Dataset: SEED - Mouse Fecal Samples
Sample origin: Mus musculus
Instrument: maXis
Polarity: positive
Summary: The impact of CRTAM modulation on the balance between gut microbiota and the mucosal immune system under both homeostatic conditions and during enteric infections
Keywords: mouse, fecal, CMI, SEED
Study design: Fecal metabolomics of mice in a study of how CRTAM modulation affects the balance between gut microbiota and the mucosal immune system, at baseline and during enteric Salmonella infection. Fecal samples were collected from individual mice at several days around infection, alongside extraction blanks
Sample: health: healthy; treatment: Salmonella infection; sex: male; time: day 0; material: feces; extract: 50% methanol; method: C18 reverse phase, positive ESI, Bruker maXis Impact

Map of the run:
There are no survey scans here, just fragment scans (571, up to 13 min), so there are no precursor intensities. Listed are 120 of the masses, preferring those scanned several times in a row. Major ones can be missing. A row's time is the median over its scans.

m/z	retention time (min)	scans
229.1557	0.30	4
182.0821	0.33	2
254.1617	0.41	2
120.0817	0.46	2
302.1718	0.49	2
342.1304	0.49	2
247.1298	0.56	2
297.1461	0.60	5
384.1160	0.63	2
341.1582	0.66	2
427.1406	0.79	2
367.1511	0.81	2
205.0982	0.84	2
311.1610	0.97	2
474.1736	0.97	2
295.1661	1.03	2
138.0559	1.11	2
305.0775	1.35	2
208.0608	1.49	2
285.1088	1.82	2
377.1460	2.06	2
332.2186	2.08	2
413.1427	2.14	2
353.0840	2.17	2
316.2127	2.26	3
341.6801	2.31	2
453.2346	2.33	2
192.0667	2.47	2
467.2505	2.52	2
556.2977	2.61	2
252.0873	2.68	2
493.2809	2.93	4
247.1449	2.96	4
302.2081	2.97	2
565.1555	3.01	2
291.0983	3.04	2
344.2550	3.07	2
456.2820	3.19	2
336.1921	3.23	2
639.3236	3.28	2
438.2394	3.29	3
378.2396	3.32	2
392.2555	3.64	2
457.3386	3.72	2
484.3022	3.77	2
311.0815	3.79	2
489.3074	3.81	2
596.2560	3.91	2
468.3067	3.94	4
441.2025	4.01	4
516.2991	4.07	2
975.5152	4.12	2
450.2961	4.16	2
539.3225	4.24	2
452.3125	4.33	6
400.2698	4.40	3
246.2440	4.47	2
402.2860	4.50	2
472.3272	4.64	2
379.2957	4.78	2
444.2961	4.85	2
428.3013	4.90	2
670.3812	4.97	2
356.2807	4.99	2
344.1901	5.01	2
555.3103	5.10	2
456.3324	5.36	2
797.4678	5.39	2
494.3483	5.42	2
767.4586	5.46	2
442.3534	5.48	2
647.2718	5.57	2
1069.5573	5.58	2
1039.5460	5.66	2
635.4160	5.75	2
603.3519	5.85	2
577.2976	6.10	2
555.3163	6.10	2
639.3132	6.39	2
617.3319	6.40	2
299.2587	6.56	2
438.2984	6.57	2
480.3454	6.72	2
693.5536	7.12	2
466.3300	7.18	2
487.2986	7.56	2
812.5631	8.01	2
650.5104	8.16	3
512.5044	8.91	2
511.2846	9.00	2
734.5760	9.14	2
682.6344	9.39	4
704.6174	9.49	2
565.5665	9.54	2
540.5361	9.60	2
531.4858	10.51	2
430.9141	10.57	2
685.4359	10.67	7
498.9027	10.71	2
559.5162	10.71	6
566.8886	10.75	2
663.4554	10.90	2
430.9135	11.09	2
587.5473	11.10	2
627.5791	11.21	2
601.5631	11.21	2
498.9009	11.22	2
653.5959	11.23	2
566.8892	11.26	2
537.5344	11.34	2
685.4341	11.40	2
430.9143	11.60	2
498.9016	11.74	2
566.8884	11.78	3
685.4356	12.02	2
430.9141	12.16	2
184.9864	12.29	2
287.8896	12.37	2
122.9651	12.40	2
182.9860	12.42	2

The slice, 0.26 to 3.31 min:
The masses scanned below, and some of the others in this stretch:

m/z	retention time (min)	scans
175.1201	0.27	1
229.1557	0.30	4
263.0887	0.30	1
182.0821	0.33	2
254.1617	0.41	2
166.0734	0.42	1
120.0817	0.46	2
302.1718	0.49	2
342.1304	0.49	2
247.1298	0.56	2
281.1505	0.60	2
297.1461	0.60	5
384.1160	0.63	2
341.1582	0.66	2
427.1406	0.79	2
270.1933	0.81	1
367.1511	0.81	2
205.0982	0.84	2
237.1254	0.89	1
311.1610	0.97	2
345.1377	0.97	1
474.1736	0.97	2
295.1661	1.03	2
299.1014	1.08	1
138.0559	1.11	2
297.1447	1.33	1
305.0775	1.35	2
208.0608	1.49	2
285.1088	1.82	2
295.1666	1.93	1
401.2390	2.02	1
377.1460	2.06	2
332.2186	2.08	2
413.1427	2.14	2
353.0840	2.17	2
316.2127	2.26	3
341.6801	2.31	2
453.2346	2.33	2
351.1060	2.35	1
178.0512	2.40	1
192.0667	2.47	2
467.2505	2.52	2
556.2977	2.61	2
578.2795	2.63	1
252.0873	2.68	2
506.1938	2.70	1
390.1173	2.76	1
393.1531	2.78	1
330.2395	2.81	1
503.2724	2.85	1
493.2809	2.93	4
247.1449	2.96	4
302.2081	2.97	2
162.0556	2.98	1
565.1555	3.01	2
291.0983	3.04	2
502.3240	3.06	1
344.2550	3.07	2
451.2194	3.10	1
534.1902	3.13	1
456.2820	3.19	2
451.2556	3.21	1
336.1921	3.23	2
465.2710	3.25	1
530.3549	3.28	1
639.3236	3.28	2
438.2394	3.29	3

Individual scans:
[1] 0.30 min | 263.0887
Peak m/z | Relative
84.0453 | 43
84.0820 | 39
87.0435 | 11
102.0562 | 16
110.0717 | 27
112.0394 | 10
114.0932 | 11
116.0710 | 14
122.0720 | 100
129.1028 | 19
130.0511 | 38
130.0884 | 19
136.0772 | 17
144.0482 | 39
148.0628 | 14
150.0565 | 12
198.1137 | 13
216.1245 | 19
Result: Fragments with one fitting formula: 130.0511 C5H8NO3+, 116.0710 C5H10NO2+, 112.0394 C5H6NO2+, 102.0562 C4H8NO2+, 87.0435 C4H7O2+, 84.0453 C4H6NO+. Often a marker: 84.0453 (glutamate or glutamine fragment); isomers are possible. No confident formula. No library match.

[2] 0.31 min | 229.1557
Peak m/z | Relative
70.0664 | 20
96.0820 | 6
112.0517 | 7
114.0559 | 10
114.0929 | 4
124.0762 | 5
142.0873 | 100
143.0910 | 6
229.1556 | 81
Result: [M]+ of C11H21N2O3; best candidate, uncertain: Tmap, CC(C(=O)N1CCCC1C(=O)[O-])[N+](C)(C)C.
Assigned peaks: 229.1556 precursor | 142.0873 C7H12NO2+ loss of C4H9NO | 124.0762 C7H10NO+ loss of C4H11NO2 | 114.0559 C5H8NO2+ loss of C6H13NO | 96.0820 C6H10N+ loss of C5H11NO3 | 70.0664 C4H8N+ loss of C7H13NO3
Structure candidates, most likely first: Tmap, CC(C(=O)N1CCCC1C(=O)[O-])[N+](C)(C)C as [M]+ (0.68) | C[N+](C)(C)CCC(=O)N1CCCC1C(=O)O as [M]+ (in silico) (0.03) | none of these (0.29)

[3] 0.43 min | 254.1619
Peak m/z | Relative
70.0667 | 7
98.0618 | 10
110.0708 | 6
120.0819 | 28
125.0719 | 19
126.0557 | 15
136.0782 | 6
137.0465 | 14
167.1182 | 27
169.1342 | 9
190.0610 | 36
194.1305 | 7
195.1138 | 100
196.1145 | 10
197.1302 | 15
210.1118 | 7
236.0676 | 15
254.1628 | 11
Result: Likely formula C11H19N5O2 ([M+H]+, ion C11H20N5O2+). A better scan would help confirm this.
Assigned peaks: 254.1628 precursor | 197.1302 C10H17N2O2+ loss of CH3N3 | 195.1138 C10H15N2O2+ loss of CH5N3 | 194.1305 C10H16N3O+ loss of CH4N2O | 169.1342 C9H17N2O+ loss of C2H3N3O | 167.1182 C9H15N2O+ loss of C2H5N3O | 137.0465 C5H5N4O+ loss of C6H15NO | 126.0557 C6H8NO2+ loss of C5H12N4 | 125.0719 C6H9N2O+ loss of C5H11N3O | 120.0819 C8H10N+ loss of C3H10N4O2 | 110.0708 C5H8N3+ loss of C6H12N2O2
Structure candidates for C11H19N5O2 [M+H]+, most likely first: Verpacamide A, NC(N)=NCCCC1NC(=O)C2CCCN2C1=O (0.46) | none of these (0.54)

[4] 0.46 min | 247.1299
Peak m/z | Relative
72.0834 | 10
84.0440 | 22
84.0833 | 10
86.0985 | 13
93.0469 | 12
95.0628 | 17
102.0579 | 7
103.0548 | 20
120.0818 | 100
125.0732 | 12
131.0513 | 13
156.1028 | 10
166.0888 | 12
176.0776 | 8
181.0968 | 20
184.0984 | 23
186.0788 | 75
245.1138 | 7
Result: Tentative composition C10H19N2O5+. A better scan would help confirm this.

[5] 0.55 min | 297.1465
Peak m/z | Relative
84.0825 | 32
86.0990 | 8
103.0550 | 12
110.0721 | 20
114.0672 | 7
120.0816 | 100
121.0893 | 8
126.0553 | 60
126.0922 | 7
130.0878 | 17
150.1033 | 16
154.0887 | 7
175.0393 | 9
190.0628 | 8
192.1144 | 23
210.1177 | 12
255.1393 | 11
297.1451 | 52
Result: Likely formula C14H20N2O5 ([M+H]+, ion C14H21N2O5+). A better scan would help confirm this.
Assigned peaks: 297.1451 precursor | 192.1144 C12H16O2+• | 130.0878 C6H12NO2+ loss of C8H9NO3 | 126.0922 C7H12NO+ loss of C7H9NO4 | 126.0553 C6H8NO2+ loss of C8H13NO3 | 120.0816 C8H10N+ loss of C6H11NO5 | 103.0550 C8H7+ loss of C6H14N2O5
Structure candidates for C14H20N2O5 [M+H]+, most likely first: CC(=O)NC(CCCCn1cc(O)c(=O)cc1C)C(=O)O (in silico) (0.07) | CC(=O)NC(CCCCn1ccc(=O)c(O)c1C)C(=O)O (in silico) (0.05) | CC(=O)NC(CCCCNCC(=O)c1ccco1)C(=O)O (in silico) (0.04) | none of these (0.84)

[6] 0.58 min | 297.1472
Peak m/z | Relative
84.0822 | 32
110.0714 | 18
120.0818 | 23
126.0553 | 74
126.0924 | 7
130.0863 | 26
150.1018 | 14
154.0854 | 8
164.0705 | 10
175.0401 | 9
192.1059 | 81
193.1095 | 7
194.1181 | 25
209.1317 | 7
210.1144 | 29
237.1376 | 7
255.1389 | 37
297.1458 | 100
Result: Likely formula C14H20N2O5 ([M+H]+, ion C14H21N2O5+). Class: Carboxylic acids and derivatives.
Assigned peaks: 297.1458 precursor | 210.1144 C11H16NO3+ loss of C3H5NO2 | 194.1181 C11H16NO2+ loss of C3H5NO3 | 164.0705 C9H10NO2+ loss of C5H11NO3 | 130.0863 C6H12NO2+ loss of C8H9NO3 | 126.0924 C7H12NO+ loss of C7H9NO4 | 126.0553 C6H8NO2+ loss of C8H13NO3 | 120.0818 C8H10N+ loss of C6H11NO5 | 84.0822 C5H10N+
Structure candidates for C14H20N2O5 [M+H]+, most likely first: CC(=O)NC(CCCCn1cc(O)c(=O)cc1C)C(=O)O (in silico) (0.07) | CC(=O)NC(CCCCn1ccc(=O)c(O)c1C)C(=O)O (in silico) (0.05) | CC(=O)NC(CCCCNCC(=O)c1ccco1)C(=O)O (in silico) (0.04) | none of these (0.84)

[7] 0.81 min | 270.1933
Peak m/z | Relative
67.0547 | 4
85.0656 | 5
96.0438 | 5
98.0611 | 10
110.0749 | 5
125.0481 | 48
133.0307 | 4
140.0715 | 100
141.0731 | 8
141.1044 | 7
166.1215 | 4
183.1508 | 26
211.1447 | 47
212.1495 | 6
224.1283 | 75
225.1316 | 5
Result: [M+H]+ of C12H23N5O2; a weak lead is cyclo(L-Leu-Arg), CC(C)CC1NC(=O)C(CCCNC(=N)N)NC1=O or something close to it.
Assigned peaks: 224.1283 C10H16N4O2+• | 211.1447 C11H19N2O2+ loss of CH5N3 | 183.1508 C10H19N2O+ loss of C2H5N3O | 140.0715 C7H10NO2+ loss of C5H14N4 | 125.0481 C6H7NO2+• | 98.0611 C5H8NO+ loss of C7H16N4O | 85.0656 C5H9O+ loss of C7H15N5O | 67.0547 C5H7+
Structure candidates for C12H23N5O2 [M+H]+, most likely first: cyclo(L-Leu-Arg), CC(C)CC1NC(=O)C(CCCNC(=N)N)NC1=O (0.41) | CCC(C)C1NC(=O)C(CCCNC(=N)N)NC1=O (in silico) (0.05) | none of these (0.54)

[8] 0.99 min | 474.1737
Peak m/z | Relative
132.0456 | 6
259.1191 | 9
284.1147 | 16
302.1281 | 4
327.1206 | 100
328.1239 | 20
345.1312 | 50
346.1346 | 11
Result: Likely Folinic acid, Nc1nc(=O)c2c([nH]1)NCC(CNc1ccc(C(=O)NC(CCC(=O)O)C(=O)O)cc1)N2C=O (C20H23N7O7, [M+H]+).
Assigned peaks: 345.1312 C15H17N6O4+ loss of C5H7NO3 | 132.0456 C8H6NO+
Structure candidates for C20H23N7O7 [M+H]+, most likely first: Folinic acid, Nc1nc(=O)c2c([nH]1)NCC(CNc1ccc(C(=O)NC(CCC(=O)O)C(=O)O)cc1)N2C=O (0.75) | CN1C(=O)c2nc(N)nc(=O)n2CC1CNc1ccc(C(=O)NC(CCC(=O)O)C(=O)O)cc1 (0.05) | 10-Formyltetrahydrofolate, Nc1nc2c(c(=O)[nH]1)NC(CN(C=O)c1ccc(C(=O)NC(CCC(=O)O)C(=O)O)cc1)CN2 (0.03) | none of these (0.17)

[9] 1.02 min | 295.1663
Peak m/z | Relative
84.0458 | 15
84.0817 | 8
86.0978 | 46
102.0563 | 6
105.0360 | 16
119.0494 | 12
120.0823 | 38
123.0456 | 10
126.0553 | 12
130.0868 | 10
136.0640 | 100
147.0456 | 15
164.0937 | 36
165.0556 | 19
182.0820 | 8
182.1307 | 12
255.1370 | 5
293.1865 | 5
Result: [M+H]+ of C15H22N2O4; a weak lead is H-Leu-Tyr-OH, CC(C)CC(N)C(=O)NC(Cc1ccc(O)cc1)C(=O)O or something close to it.
Assigned peaks: 182.0820 C9H12NO3+ loss of C6H11NO | 165.0556 C9H9O3+ loss of C6H14N2O | 147.0456 C9H7O2+ loss of C6H16N2O2 | 136.0640 C7H8N2O+• | 130.0868 C6H12NO2+ loss of C9H11NO2 | 126.0553 C6H8NO2+ loss of C9H15NO2 | 123.0456 C7H7O2+ loss of C8H16N2O2 | 120.0823 C8H10N+ loss of C7H13NO4 | 119.0494 C8H7O+ loss of C7H16N2O3 | 102.0563 C4H8NO2+ loss of C11H15NO2 | 86.0978 C5H12N+ | 84.0817 C5H10N+ | 84.0458 C4H6NO+
Structure candidates for C15H22N2O4 [M+H]+, most likely first: H-Leu-Tyr-OH, CC(C)CC(N)C(=O)NC(Cc1ccc(O)cc1)C(=O)O (0.11) | Ile-Tyr, CCC(C)C(N)C(=O)NC(Cc1ccc(O)cc1)C(=O)O (0.04) | none of these (0.85)

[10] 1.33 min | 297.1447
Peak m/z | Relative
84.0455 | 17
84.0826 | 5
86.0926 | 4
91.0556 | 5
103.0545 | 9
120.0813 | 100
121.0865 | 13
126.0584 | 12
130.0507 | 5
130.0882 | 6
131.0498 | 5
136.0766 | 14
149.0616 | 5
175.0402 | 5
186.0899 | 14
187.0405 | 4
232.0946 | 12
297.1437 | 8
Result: Tentative composition C14H21N2O5+.
Assigned peaks: 297.1437 precursor | 187.0405 C11H7O3+ | 136.0766 C8H10NO+ loss of C6H11NO4 | 131.0498 C9H7O+ loss of C5H14N2O4 | 130.0507 C5H8NO3+ loss of C9H13NO2 | 120.0813 C8H10N+ loss of C6H11NO5 | 103.0545 C8H7+ loss of C6H14N2O5 | 91.0556 C7H7+ | 84.0455 C4H6NO+

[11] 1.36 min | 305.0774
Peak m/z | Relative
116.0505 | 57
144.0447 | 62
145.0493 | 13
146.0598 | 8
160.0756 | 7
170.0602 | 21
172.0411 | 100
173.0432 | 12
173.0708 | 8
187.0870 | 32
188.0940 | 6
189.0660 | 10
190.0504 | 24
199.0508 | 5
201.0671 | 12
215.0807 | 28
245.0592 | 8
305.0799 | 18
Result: [M+H]+ of C14H12N2O6; a weak lead is 2-(2-oxo-1,2-dihydroquinoline-4-carboxamido)succinic acid, O=C(O)CC(NC(=O)c1cc(O)nc2ccccc12)C(=O)O or something close to it. Class: Carboxylic acids and derivatives.
Assigned peaks: 305.0799 precursor | 201.0671 C11H9N2O2+ loss of C3H4O4 | 199.0508 C11H7N2O2+ loss of C3H6O4 | 190.0504 C10H8NO3+ loss of C4H5NO3 | 189.0660 C10H9N2O2+ loss of C4H4O4 | 187.0870 C11H11N2O+ loss of C3H2O5 | 173.0708 C10H9N2O+ loss of C4H4O5 | 172.0411 C10H6NO2+ loss of C4H7NO4 | 170.0602 C11H8NO+ loss of C3H5NO5 | 160.0756 C10H10NO+ loss of C4H3NO5 | 146.0598 C9H8NO+ loss of C5H5NO5 | 144.0447 C9H6NO+ loss of C5H7NO5 | 116.0505 C8H6N+ loss of C6H7NO6
Structure candidates for C14H12N2O6 [M+H]+, most likely first: 2-(2-oxo-1,2-dihydroquinoline-4-carboxamido)succinic acid, O=C(O)CC(NC(=O)c1cc(O)nc2ccccc12)C(=O)O (0.30) | none of these (0.70)

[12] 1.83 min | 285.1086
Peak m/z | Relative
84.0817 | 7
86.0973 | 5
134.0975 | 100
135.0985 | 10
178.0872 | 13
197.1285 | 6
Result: Formula candidates: C12H17N2O6+, score 0.75. If right, neutral C12H16N2O6, [M+H]+. Assuming C12H17N2O6+: fragment formulas: 197.1285 C10H17N2O2+, 178.0872 C10H12NO2+, 134.0975 C9H12N+, 86.0973 C5H12N+, 84.0817 C5H10N+. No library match.

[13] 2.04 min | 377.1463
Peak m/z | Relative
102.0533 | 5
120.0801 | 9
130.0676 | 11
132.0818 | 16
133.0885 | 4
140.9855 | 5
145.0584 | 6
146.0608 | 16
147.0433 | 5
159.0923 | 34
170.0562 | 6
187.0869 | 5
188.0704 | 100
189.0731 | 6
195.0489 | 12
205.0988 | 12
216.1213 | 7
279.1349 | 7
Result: Likely NC(CC(=O)O)C(=O)NCC(=O)NC(Cc1c[nH]c2ccccc12)C(=O)O or a close isomer (C17H20N4O6, [M+H]+).
Assigned peaks: 279.1349 C14H19N2O4+ loss of C3H2N2O2 | 205.0988 C11H13N2O2+ loss of C6H8N2O4 | 187.0869 C11H11N2O+ loss of C6H10N2O5 | 170.0562 C6H8N3O3+ | 159.0923 C10H11N2+ | 146.0608 C9H8NO+ | 132.0818 C9H10N+

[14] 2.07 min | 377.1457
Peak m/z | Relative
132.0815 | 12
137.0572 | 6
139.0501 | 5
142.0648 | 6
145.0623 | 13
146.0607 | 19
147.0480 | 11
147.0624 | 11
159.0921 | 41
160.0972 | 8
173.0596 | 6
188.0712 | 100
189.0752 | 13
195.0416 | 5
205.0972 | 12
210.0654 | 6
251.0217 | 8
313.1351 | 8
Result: Likely NC(CC(=O)O)C(=O)NCC(=O)NC(Cc1c[nH]c2ccccc12)C(=O)O or a close isomer (C17H20N4O6, [M+H]+).
Assigned peaks: 205.0972 C11H13N2O2+ loss of C6H8N2O4 | 195.0416 C8H7N2O4+ loss of C9H14N2O2 | 188.0712 C11H10NO2+ loss of C6H11N3O4 | 173.0596 C11H9O2+ | 159.0921 C10H11N2+ | 146.0607 C9H8NO+ | 145.0623 C5H9N2O3+ | 139.0501 C6H7N2O2+ | 137.0572 C3H9N2O4+ | 132.0815 C9H10N+

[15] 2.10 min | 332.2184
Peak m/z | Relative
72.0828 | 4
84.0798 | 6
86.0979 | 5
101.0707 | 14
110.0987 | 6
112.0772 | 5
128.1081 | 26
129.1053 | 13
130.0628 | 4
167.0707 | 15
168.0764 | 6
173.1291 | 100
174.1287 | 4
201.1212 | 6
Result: Likely formula C15H29N3O5 ([M+H]+, ion C15H30N3O5+).
Assigned peaks: 174.1287 C12H16N+ | 173.1291 C8H17N2O2+ loss of C7H13NO3 | 167.0707 C9H11O3+ | 128.1081 C7H14NO+ | 112.0772 C6H10NO+ | 101.0707 C4H9N2O+ | 86.0979 C5H12N+
Structure candidates for C15H29N3O5 [M+H]+, most likely first: Thr-Val-Ile, CCC(C)C(NC(=O)C(NC(=O)C(N)C(C)O)C(C)C)C(=O)O (0.19) | Thr-Val-Leu, CC(C)CC(NC(=O)C(NC(=O)C(N)C(C)O)C(C)C)C(=O)O (0.17) | none of these (0.64)

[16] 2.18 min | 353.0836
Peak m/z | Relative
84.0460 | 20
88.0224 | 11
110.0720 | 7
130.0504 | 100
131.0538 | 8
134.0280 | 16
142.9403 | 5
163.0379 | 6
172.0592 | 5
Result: Tentative composition C12H21N2O6S2+.
Assigned peaks: 134.0280 C4H8NO2S+ | 130.0504 C5H8NO3+ | 88.0224 C3H6NS+
Structure candidates for C12H20N2O6S2 [M+H]+, most likely first: CSCSCC(NC(=O)CCC(NC(C)=O)C(=O)O)C(=O)O (in silico) (0.10) | none of these (0.90)

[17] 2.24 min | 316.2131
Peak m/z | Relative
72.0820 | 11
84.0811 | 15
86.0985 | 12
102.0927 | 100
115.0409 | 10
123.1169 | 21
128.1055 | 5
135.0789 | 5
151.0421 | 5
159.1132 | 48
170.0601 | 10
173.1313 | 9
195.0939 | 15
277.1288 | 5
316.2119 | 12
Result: Likely formula C16H29NO5 ([M+H]+, ion C16H30NO5+). A better scan would help confirm this.
Assigned peaks: 316.2119 precursor | 123.1169 C9H15+ loss of C7H15NO5 | 102.0927 C5H12NO+ | 84.0811 C5H10N+ | 72.0820 C4H10N+
Structure candidates for C16H29NO5 [M+H]+, most likely first: COC(=O)CCC(=O)OCCN1C(C)(C)CC(O)CC1(C)C (0.09) | CC1(C)CC(OC(=O)CCCC(=O)O)CC(C)(C)N1CCO (in silico) (0.03) | none of these (0.88)

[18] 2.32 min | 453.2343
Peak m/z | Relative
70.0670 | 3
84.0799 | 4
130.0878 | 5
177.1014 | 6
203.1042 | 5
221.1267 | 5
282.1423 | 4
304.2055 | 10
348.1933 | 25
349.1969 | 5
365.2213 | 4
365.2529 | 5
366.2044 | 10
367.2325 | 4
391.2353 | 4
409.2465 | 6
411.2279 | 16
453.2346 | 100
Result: Tentative composition C21H33N4O7+.
Assigned peaks: 453.2346 precursor | 409.2465 C20H33N4O5+ loss of CO2 | 391.2353 C20H31N4O4+ loss of CH2O3 | 366.2044 C18H28N3O5+ loss of C3H5NO2 | 365.2213 C18H29N4O4+ loss of C3H4O3 | 348.1933 C18H26N3O4+ loss of C3H7NO3 | 304.2055 C19H28O3+• | 203.1042 C8H15N2O4+ | 130.0878 C6H12NO2+

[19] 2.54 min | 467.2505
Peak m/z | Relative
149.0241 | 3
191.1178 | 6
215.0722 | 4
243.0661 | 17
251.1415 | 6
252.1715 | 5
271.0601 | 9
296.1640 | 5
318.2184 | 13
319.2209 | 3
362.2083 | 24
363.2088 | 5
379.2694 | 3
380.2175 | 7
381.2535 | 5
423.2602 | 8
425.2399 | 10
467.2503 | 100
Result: Likely formula C22H34N4O7 ([M+H]+, ion C22H35N4O7+). A better scan would help confirm this.
Assigned peaks: 467.2503 precursor | 425.2399 C20H33N4O6+ loss of C2H2O | 423.2602 C21H35N4O5+ loss of CO2 | 362.2083 C19H28N3O4+ loss of C3H7NO3 | 318.2184 C18H28N3O2+ loss of C4H7NO5 | 296.1640 C16H24O5+• | 252.1715 C13H22N3O2+ | 251.1415 C13H19N2O3+ | 243.0661 C14H11O4+ | 215.0722 C13H11O3+ | 191.1178 C11H15N2O+ | 149.0241 C8H5O3+
Structure candidates for C22H34N4O7 [M+H]+, most likely first: CC(=O)NC(CCCCN=c1ccn(CCCCC(NC(C)=O)C(=O)O)c(C)c1O)C(=O)O (0.22) | none of these (0.78)

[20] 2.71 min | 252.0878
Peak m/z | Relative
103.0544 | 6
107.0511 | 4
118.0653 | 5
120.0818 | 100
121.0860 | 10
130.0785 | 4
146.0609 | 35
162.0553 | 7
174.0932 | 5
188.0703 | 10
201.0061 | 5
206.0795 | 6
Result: [M+H]+ of C12H13NO5; best candidate, uncertain: n-carboxyacetyl-d-phenylalanine, O=C(O)CC(=O)NC(Cc1ccccc1)C(=O)O.
Assigned peaks: 174.0932 C11H12NO+ loss of CH2O4 | 162.0553 C9H8NO2+ loss of C3H6O3 | 146.0609 C9H8NO+ loss of C3H6O4 | 120.0818 C8H10N+ loss of C4H4O5 | 118.0653 C8H8N+ loss of C4H6O5 | 103.0544 C8H7+ loss of C4H7NO5
Structure candidates for C12H13NO5 [M+H]+, most likely first: n-carboxyacetyl-d-phenylalanine, O=C(O)CC(=O)NC(Cc1ccccc1)C(=O)O (0.51) | none of these (0.49)

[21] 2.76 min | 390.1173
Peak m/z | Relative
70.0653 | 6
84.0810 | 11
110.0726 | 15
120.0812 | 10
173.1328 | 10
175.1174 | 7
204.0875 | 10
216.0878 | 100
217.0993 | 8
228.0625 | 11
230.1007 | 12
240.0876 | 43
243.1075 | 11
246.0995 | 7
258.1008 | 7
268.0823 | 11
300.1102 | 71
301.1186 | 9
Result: Fragments with one fitting formula: 173.1328 C13H17+, 120.0812 C8H10N+, 84.0810 C5H10N+, 70.0653 C4H8N+. No confident formula. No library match.

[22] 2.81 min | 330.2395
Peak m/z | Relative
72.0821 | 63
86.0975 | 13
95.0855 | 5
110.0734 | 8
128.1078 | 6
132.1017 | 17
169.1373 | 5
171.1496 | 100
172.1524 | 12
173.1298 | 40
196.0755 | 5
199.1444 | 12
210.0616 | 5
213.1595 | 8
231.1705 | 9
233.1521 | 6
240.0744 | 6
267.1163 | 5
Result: Likely formula C16H31N3O4 ([M+H]+, ion C16H32N3O4+).
Assigned peaks: 233.1521 C10H21N2O4+ loss of C6H11N | 231.1705 C11H23N2O3+ loss of C5H9NO | 213.1595 C11H21N2O2+ loss of C5H11NO2 | 199.1444 C10H19N2O2+ loss of C6H13NO2 | 173.1298 C8H17N2O2+ loss of C8H15NO2 | 171.1496 C9H19N2O+ loss of C7H13NO3 | 132.1017 C6H14NO2+ loss of C10H18N2O2 | 128.1078 C7H14NO+ | 95.0855 C7H11+ | 86.0975 C5H12N+ | 72.0821 C4H10N+

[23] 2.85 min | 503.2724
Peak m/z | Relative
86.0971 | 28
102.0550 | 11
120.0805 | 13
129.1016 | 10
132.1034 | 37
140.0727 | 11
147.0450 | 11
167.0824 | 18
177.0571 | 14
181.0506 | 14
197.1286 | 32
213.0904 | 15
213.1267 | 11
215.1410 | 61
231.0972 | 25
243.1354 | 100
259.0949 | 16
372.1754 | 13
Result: Likely formula C22H38N4O9 ([M+H]+, ion C22H39N4O9+).
Assigned peaks: 259.0949 C10H15N2O6+ | 243.1354 C11H19N2O4+ | 215.1410 C10H19N2O3+ | 213.1267 C13H15N3+• | 213.0904 C12H11N3O+• | 197.1286 C10H17N2O2+ | 181.0506 C9H9O4+ | 177.0571 C13H7N+• | 167.0824 C8H11N2O2+ | 147.0450 C9H7O2+ | 132.1034 C6H14NO2+ | 120.0805 C8H10N+ | 102.0550 C4H8NO2+ | 86.0971 C5H12N+
Structure candidates for C22H38N4O9 [M+H]+, most likely first: CC(C)CC(N)C(=O)NC(CCC(=O)O)C(=O)NC(CCC(=O)O)C(=O)NC(CC(C)C)C(=O)O (0.27) | none of these (0.73)

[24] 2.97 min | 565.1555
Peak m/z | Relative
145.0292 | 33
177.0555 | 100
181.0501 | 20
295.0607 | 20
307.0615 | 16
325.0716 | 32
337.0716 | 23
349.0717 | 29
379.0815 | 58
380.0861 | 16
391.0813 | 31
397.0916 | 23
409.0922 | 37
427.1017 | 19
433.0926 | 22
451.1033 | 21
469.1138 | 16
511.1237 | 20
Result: Likely formula C26H28O14 ([M+H]+, ion C26H29O14+).
Assigned peaks: 511.1237 C26H23O11+ loss of 3 H2O | 469.1138 C24H21O10+ | 451.1033 C24H19O9+ | 433.0926 C24H17O8+ | 397.0916 C21H17O8+ loss of C5H12O6 | 337.0716 C19H13O6+ | 325.0716 C18H13O6+ | 307.0615 C18H11O5+ | 295.0607 C17H11O5+ | 181.0501 C9H9O4+ | 177.0555 C10H9O3+ | 145.0292 C9H5O2+

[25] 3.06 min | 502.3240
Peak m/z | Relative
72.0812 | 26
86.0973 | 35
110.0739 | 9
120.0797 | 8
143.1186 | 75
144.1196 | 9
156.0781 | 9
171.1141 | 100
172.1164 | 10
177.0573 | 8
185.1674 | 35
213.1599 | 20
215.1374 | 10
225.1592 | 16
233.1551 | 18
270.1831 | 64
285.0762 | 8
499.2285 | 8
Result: Likely formula C23H43N5O7 ([M+H]+, ion C23H44N5O7+).
Assigned peaks: 270.1831 C13H24N3O3+ | 233.1551 C15H21O2+ | 225.1592 C10H19N5O+• | 213.1599 C11H21N2O2+ | 171.1141 C8H15N2O2+ | 156.0781 C6H10N3O2+ | 143.1186 C7H15N2O+ | 86.0973 C5H12N+ | 72.0812 C4H10N+

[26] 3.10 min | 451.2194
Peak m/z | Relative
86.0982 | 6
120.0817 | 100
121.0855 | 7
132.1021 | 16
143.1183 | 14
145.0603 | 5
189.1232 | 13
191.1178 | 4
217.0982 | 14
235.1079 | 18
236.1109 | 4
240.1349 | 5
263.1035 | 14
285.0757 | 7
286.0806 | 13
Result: Likely formula C21H30N4O7 ([M+H]+, ion C21H31N4O7+). Class: Polypeptides.
Assigned peaks: 286.0806 C11H14N2O7+• | 263.1035 C13H15N2O4+ loss of C8H16N2O3 | 240.1349 C11H18N3O3+ | 235.1079 C12H15N2O3+ | 217.0982 C12H13N2O2+ | 191.1178 C11H15N2O+ | 189.1232 C8H17N2O3+ | 143.1183 C7H15N2O+ | 132.1021 C6H14NO2+ | 120.0817 C8H10N+
Structure candidates for C21H30N4O7 [M+H]+, most likely first: CC(C)CC(NC(=O)CNC(=O)C(CC(=O)O)NC(=O)C(N)Cc1ccccc1)C(=O)O (in silico) (0.15) | CCC(C)C(NC(=O)CNC(=O)C(CC(=O)O)NC(=O)C(N)Cc1ccccc1)C(=O)O (in silico) (0.06) | none of these (0.79)

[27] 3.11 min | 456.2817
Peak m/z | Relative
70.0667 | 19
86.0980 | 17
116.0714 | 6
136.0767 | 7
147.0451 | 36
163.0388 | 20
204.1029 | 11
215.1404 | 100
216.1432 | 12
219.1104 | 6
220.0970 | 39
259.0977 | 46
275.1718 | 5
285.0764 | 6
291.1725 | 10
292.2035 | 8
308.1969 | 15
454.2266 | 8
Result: Tentative composition C21H38N5O6+. A better scan would help confirm this.
Assigned peaks: 308.1969 C16H26N3O3+ loss of C5H12N2O3 | 292.2035 C16H26N3O2+ loss of C5H12N2O4 | 291.1725 C16H23N2O3+ loss of C5H15N3O3 | 275.1718 C11H23N4O4+ loss of C10H15NO2 | 220.0970 C12H14NO3+ | 219.1104 C7H15N4O4+ | 215.1404 C10H19N2O3+ | 204.1029 C12H14NO2+ | 147.0451 C9H7O2+ | 136.0767 C8H10NO+ | 116.0714 C5H10NO2+

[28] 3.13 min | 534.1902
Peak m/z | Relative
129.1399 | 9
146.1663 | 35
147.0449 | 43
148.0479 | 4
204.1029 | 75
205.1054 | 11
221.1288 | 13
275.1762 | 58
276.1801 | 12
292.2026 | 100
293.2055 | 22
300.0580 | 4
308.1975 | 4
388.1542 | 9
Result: Likely formula C25H31N3O8S ([M+H]+, ion C25H32N3O8S+).
Assigned peaks: 308.1975 C16H26N3O3+ | 292.2026 C16H26N3O2+ | 275.1762 C16H23N2O2+ | 221.1288 C12H17N2O2+ | 204.1029 C12H14NO2+ | 147.0449 C9H7O2+ | 146.1663 C7H20N3+ | 129.1399 C7H17N2+
Structure candidates for C25H31N3O8S [M+H]+, most likely first: O=C(C=Cc1ccc(O)cc1)NCCCCNCCCNC(=O)C=Cc1ccc(O)c(OS(=O)(=O)O)c1 (in silico) (0.12) | O=C(C=Cc1ccc(O)cc1)NCCCCNCCCNC(=O)C=Cc1ccc(OS(=O)(=O)O)c(O)c1 (in silico) (0.05) | none of these (0.83)

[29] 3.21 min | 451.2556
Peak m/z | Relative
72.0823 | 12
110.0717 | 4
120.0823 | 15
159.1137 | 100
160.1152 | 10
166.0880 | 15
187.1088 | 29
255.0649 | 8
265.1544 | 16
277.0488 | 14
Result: Likely formula C22H34N4O6 ([M+H]+, ion C22H35N4O6+).
Assigned peaks: 265.1544 C14H21N2O3+ loss of C8H14N2O3 | 187.1088 C8H15N2O3+ | 166.0880 C9H12NO2+ | 159.1137 C7H15N2O2+ | 120.0823 C8H10N+ | 110.0717 C5H8N3+
Structure candidates for C22H34N4O6 [M+H]+, most likely first: CC(C)C(NC(=O)C(N)CO)C(=O)NC(C(=O)NC(Cc1ccccc1)C(=O)O)C(C)C (in silico) (0.22) | none of these (0.78)

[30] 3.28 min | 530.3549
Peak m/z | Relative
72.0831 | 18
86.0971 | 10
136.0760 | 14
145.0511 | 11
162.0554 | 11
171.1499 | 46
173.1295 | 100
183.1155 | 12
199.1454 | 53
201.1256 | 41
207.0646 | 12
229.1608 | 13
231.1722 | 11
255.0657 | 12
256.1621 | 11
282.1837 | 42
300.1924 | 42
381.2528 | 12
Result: Likely formula C25H47N5O7 ([M+H]+, ion C25H48N5O7+).
Assigned peaks: 381.2528 C19H33N4O4+ loss of C6H15NO3 | 300.1924 C14H26N3O4+ | 282.1837 C14H24N3O3+ | 256.1621 C7H22N5O5+ | 255.0657 C15H11O4+ | 231.1722 C11H23N2O3+ | 229.1608 C16H21O+ | 207.0646 C9H9N3O3+• | 201.1256 C9H17N2O3+ | 199.1454 C10H19N2O2+ | 173.1295 C8H17N2O2+ | 171.1499 C9H19N2O+ | 162.0554 C9H8NO2+ | 136.0760 C8H10NO+ | 86.0971 C5H12N+
Structure candidates for C25H47N5O7 [M+H]+, most likely first: CC(C)CC(NC(=O)C(NC(=O)C(NC(=O)C(NC(=O)C(N)C(C)C)C(C)C)C(C)O)C(C)C)C(=O)O (in silico) (0.08) | CCC(C)C(NC(=O)C(NC(=O)C(NC(=O)C(NC(=O)C(N)C(C)C)C(C)C)C(C)O)C(C)C)C(=O)O (in silico) (0.04) | none of these (0.88)

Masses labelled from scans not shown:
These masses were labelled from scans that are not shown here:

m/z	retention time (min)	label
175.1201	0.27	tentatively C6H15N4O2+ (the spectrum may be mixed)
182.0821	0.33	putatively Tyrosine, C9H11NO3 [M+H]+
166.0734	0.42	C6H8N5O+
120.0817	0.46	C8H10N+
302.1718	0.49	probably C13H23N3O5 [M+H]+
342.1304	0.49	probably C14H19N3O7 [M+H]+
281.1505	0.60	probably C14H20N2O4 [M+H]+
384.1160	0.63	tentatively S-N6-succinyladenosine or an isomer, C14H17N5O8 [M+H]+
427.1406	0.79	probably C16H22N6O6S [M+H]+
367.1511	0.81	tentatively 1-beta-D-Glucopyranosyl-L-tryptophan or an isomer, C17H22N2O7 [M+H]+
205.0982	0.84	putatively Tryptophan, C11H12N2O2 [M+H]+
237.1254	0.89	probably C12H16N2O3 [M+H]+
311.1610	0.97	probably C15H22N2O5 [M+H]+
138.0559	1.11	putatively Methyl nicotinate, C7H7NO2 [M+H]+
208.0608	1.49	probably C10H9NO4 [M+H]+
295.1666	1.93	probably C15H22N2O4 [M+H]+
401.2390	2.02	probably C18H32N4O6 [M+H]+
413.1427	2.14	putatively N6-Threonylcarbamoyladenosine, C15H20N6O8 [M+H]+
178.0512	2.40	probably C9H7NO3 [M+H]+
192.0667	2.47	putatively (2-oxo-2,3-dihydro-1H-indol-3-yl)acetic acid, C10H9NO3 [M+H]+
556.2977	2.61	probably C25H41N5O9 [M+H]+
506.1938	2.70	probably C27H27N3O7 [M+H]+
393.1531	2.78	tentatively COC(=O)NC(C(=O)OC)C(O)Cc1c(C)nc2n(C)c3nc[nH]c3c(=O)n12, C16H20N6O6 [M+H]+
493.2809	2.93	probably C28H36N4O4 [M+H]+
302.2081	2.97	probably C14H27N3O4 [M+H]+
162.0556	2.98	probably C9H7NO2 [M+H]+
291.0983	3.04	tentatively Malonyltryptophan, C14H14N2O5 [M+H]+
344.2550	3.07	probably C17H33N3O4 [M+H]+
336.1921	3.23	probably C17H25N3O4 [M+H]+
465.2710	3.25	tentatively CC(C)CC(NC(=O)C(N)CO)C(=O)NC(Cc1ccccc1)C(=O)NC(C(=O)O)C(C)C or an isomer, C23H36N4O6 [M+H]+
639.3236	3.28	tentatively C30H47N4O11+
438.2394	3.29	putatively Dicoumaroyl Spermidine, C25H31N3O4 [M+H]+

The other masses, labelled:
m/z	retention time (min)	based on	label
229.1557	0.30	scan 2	tentatively Tmap, C11H21N2O3 [M]+
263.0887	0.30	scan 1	not assigned
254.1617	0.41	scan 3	probably C11H19N5O2 [M+H]+
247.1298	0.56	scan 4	tentatively C10H19N2O5+
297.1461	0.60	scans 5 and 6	probably C14H20N2O5 [M+H]+
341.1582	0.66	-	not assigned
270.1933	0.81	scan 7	tentatively cyclo(L-Leu-Arg) or an isomer, C12H23N5O2 [M+H]+
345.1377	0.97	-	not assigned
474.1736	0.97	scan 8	likely Folinic acid, C20H23N7O7 [M+H]+
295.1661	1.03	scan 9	tentatively H-Leu-Tyr-OH or an isomer, C15H22N2O4 [M+H]+
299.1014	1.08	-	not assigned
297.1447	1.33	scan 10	tentatively C14H21N2O5+
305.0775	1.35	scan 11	tentatively 2-(2-oxo-1,2-dihydroquinoline-4-carboxamido)succinic acid or an isomer, C14H12N2O6 [M+H]+
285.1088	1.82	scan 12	not assigned
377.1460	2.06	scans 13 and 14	likely NC(CC(=O)O)C(=O)NCC(=O)NC(Cc1c[nH]c2ccccc12)C(=O)O or an isomer, C17H20N4O6 [M+H]+
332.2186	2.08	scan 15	probably C15H29N3O5 [M+H]+
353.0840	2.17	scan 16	tentatively C12H21N2O6S2+
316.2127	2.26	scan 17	probably C16H29NO5 [M+H]+
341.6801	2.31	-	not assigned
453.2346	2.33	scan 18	tentatively C21H33N4O7+
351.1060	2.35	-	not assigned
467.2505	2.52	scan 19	probably C22H34N4O7 [M+H]+
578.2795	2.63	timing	probably [M+Na]+ of the molecule that gives 556.2977 (C25H41N5O9)
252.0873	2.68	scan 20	tentatively n-carboxyacetyl-d-phenylalanine, C12H13NO5 [M+H]+
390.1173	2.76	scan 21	not assigned
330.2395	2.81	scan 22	probably C16H31N3O4 [M+H]+
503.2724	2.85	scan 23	probably C22H38N4O9 [M+H]+
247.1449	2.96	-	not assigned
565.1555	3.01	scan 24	probably C26H28O14 [M+H]+
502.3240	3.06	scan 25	probably C23H43N5O7 [M+H]+
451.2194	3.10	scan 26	probably C21H30N4O7 [M+H]+
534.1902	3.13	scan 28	probably C25H31N3O8S [M+H]+
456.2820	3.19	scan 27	tentatively C21H38N5O6+
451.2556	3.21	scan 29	probably C22H34N4O6 [M+H]+
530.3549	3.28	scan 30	probably C25H47N5O7 [M+H]+

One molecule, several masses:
- At 2.61 min, 2 masses probably come from one molecule, C25H41N5O9: 556.2977 [M+H]+ and 578.2795 [M+Na]+.